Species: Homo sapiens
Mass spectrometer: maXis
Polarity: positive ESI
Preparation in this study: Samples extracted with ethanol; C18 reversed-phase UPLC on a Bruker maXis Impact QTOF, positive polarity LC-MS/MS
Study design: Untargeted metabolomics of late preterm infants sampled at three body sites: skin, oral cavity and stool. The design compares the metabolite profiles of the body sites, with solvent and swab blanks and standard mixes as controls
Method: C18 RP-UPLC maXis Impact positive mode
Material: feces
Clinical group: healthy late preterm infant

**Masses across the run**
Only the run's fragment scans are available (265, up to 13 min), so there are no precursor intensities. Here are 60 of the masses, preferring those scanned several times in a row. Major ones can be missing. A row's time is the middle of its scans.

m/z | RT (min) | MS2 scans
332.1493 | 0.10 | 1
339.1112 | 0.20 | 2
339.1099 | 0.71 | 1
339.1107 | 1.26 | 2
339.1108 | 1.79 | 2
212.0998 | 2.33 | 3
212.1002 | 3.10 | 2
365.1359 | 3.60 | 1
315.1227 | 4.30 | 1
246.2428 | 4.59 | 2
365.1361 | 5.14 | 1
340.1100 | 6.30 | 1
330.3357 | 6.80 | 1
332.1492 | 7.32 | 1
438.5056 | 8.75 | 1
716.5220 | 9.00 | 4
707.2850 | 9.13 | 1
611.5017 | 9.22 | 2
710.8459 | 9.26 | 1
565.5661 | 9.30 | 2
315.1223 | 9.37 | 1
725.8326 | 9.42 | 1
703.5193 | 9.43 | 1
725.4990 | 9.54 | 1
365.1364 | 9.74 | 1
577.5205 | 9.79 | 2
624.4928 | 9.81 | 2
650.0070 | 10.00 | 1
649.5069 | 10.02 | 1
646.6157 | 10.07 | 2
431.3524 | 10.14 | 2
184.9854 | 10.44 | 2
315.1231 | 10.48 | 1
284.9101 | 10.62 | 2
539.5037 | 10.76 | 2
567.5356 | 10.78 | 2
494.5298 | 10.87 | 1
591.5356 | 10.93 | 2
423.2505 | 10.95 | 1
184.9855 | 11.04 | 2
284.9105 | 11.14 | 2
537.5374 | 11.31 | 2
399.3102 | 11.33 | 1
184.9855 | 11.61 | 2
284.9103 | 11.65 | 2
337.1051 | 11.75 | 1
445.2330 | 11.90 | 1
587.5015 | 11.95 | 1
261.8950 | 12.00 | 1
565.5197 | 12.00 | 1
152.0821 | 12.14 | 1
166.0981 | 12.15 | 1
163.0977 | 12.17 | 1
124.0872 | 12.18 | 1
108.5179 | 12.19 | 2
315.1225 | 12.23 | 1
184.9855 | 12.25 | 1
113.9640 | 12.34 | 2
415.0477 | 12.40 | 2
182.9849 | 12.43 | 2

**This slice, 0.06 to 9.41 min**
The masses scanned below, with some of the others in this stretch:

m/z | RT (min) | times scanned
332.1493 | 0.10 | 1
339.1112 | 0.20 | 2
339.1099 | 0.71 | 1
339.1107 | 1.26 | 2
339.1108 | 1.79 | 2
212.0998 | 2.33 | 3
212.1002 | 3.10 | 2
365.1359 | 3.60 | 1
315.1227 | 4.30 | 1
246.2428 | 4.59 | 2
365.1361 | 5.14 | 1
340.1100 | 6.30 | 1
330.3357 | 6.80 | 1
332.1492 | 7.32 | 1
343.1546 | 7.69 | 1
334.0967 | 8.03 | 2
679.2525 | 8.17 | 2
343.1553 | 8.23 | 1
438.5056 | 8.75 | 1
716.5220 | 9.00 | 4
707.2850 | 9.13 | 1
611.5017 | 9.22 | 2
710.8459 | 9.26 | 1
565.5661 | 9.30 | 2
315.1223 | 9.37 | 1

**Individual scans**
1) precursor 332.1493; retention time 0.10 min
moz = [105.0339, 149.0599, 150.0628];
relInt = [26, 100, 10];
Best structure, with high confidence: Diethylene glycol dibenzoate, O=C(OCCOCCOC(=O)c1ccccc1)c1ccccc1 (C18H18O5, [M+NH4]+). Estimated probability 0.97. Class: Benzene and substituted derivatives.
Structure candidates for C18H18O5 [M+NH4]+, most likely first: Diethylene glycol dibenzoate, O=C(OCCOCCOC(=O)c1ccccc1)c1ccccc1 (0.97) | none of these (0.03)
Fragment ions: 105.0339 C7H5O+ benzoyl | 149.0599 C9H9O2+ (*CCOC(=O)c1ccccc1)

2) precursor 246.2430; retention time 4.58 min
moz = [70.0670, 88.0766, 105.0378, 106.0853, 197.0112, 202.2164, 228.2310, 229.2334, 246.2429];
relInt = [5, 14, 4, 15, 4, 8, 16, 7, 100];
Composition C14H32NO2+; not identified further. Estimated probability 1.00.
Fragment ions: 202.2164 C12H28NO+ | 228.2310 C14H30NO+ | 246.2429 C14H32NO2+ precursor

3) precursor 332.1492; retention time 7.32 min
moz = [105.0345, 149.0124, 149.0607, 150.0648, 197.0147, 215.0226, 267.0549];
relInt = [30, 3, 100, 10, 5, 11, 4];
Best structure, with high confidence: Diethylene glycol dibenzoate, O=C(OCCOCCOC(=O)c1ccccc1)c1ccccc1 (C18H18O5, [M+NH4]+). Estimated probability 0.96. Class: Benzene and substituted derivatives.
Structure candidates for C18H18O5 [M+NH4]+, most likely first: Diethylene glycol dibenzoate, O=C(OCCOCCOC(=O)c1ccccc1)c1ccccc1 (0.96) | none of these (0.04)
Fragment ions: 105.0345 C7H5O+ benzoyl | 149.0607 C9H9O2+ (*CCOC(=O)c1ccccc1)

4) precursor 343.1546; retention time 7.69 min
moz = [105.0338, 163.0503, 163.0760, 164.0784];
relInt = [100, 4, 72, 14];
[M+H]+ of C20H22O5; best candidate, uncertain: Di(propylene glycol) dibenzoate, CC(COCC(C)OC(=O)c1ccccc1)OC(=O)c1ccccc1. Estimated probability 0.60. Class: Benzene and substituted derivatives.
Structure candidates for C20H22O5 [M+H]+, most likely first: Di(propylene glycol) dibenzoate, CC(COCC(C)OC(=O)c1ccccc1)OC(=O)c1ccccc1 (0.60) | 2-(2-benzoyloxypropoxy)propyl benzoate, CC(COC(=O)c1ccccc1)OCC(C)OC(=O)c1ccccc1 (0.11) | 3-(3-benzoyloxypropoxy)propyl benzoate, O=C(OCCCOCCCOC(=O)c1ccccc1)c1ccccc1 (0.10) | 2-(1-benzoyloxypropan-2-yloxy)propyl benzoate, CC(COC(=O)c1ccccc1)OC(C)COC(=O)c1ccccc1 (0.09) | none of these (0.10)
Fragment ions: 105.0338 C7H5O+ | 163.0760 C10H11O2+

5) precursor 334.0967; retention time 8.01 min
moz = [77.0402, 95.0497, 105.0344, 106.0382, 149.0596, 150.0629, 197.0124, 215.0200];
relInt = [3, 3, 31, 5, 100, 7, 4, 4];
Unknown.

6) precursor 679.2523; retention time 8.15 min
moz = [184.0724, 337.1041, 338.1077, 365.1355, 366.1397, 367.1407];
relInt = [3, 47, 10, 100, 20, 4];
Formula candidates: C40H39O10+ 0.16.

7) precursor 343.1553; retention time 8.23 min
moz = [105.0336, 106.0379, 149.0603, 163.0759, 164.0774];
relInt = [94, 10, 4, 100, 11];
[M+H]+ of C20H22O5; best candidate, uncertain: Di(propylene glycol) dibenzoate, CC(COCC(C)OC(=O)c1ccccc1)OC(=O)c1ccccc1. Estimated probability 0.61. Class: Benzene and substituted derivatives.
Structure candidates for C20H22O5 [M+H]+, most likely first: Di(propylene glycol) dibenzoate, CC(COCC(C)OC(=O)c1ccccc1)OC(=O)c1ccccc1 (0.61) | 2-(2-benzoyloxypropoxy)propyl benzoate, CC(COC(=O)c1ccccc1)OCC(C)OC(=O)c1ccccc1 (0.11) | 3-(3-benzoyloxypropoxy)propyl benzoate, O=C(OCCCOCCCOC(=O)c1ccccc1)c1ccccc1 (0.10) | 2-(1-benzoyloxypropan-2-yloxy)propyl benzoate, CC(COC(=O)c1ccccc1)OC(C)COC(=O)c1ccccc1 (0.09) | none of these (0.09)
Fragment ions: 105.0336 C7H5O+ | 149.0603 C9H9O2+ | 163.0759 C10H11O2+

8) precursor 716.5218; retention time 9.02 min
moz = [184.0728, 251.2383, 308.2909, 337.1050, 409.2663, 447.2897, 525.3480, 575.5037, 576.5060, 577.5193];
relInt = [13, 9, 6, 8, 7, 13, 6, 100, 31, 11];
Composition C39H75NO8P+; not identified further. Estimated probability 0.98. Class: Glycerophospholipids.
Fragment ions: 184.0728 C5H15NO4P+ | 251.2383 C17H31O+ | 447.2897 C23H44O6P+ | 575.5037 C37H67O4+ | 577.5193 C37H69O4+

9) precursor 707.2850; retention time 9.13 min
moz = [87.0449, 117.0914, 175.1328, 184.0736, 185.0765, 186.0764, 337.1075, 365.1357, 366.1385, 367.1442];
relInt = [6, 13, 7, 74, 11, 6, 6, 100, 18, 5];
Low-mass fragments fit 87.0449 C4H7O2+.

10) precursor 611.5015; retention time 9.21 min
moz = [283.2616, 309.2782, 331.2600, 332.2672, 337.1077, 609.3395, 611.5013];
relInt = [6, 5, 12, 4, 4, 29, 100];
Ion formula probably C38H68NaO4+. Another ion of the same compound would help confirm this.

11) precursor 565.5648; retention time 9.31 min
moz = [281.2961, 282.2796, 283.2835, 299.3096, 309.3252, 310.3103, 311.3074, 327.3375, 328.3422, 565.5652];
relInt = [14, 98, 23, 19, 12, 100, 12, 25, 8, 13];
[M+H]+ of C36H72N2O2; probably N-[2-(hexadecanoylamino)ethyl]octadecanamide, CCCCCCCCCCCCCCCCCC(=O)NCCNC(=O)CCCCCCCCCCCCCCC or a near isomer. Estimated probability 0.73. Class: Fatty Acyls.
Fragment ions: 281.2961 C18H37N2+ | 282.2796 C18H36NO+ | 299.3096 C18H39N2O+ | 309.3252 C20H41N2+ | 310.3103 C20H40NO+ | 311.3074 C19H39N2O+ | 327.3375 C20H43N2O+ | 565.5652 C36H73N2O2+ precursor

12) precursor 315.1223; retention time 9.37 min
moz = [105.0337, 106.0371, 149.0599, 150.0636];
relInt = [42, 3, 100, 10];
[M+H]+ of C18H18O5; probably Diethylene glycol dibenzoate, O=C(OCCOCCOC(=O)c1ccccc1)c1ccccc1 or a near isomer. Estimated probability 0.89.
Structure candidates for C18H18O5 [M+H]+, most likely first: Diethylene glycol dibenzoate, O=C(OCCOCCOC(=O)c1ccccc1)c1ccccc1 (0.42) | none of these (0.58)
Fragment ions: 105.0337 C7H5O+ | 149.0599 C9H9O2+

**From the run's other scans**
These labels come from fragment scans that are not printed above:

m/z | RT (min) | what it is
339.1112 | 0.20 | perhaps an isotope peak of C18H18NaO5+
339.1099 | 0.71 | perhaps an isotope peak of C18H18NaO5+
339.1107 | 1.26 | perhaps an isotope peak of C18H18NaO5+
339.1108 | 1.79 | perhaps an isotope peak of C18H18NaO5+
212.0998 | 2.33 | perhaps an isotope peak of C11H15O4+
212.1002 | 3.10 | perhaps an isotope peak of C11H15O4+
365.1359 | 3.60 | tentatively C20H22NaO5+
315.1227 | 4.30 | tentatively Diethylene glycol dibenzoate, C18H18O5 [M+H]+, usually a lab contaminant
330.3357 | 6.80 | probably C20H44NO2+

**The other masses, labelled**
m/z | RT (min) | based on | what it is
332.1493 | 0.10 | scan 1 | Diethylene glycol dibenzoate, C18H18O5 [M+NH4]+, usually a lab contaminant
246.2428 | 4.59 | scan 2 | C14H32NO2+
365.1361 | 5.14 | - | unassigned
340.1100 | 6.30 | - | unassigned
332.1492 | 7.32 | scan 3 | Diethylene glycol dibenzoate, C18H18O5 [M+NH4]+, usually a lab contaminant
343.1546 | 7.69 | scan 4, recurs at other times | tentatively Di(propylene glycol) dibenzoate, C20H22O5 [M+H]+, usually a lab contaminant (perhaps background, or a peak's tail)
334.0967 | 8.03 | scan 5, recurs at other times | unassigned (perhaps background, or a peak's tail)
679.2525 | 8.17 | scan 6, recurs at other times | unassigned (perhaps background, or a peak's tail)
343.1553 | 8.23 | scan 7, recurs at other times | tentatively Di(propylene glycol) dibenzoate, C20H22O5 [M+H]+, usually a lab contaminant (perhaps background, or a peak's tail)
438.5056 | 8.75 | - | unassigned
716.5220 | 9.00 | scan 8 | C39H75NO8P+
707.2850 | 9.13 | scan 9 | unassigned
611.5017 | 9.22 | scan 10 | tentatively C38H68NaO4+
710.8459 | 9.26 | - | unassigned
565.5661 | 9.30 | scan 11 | likely N-[2-(hexadecanoylamino)ethyl]octadecanamide or an isomer, C36H72N2O2 [M+H]+, usually a lab contaminant
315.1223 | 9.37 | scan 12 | likely Diethylene glycol dibenzoate or an isomer, C18H18O5 [M+H]+, usually a lab contaminant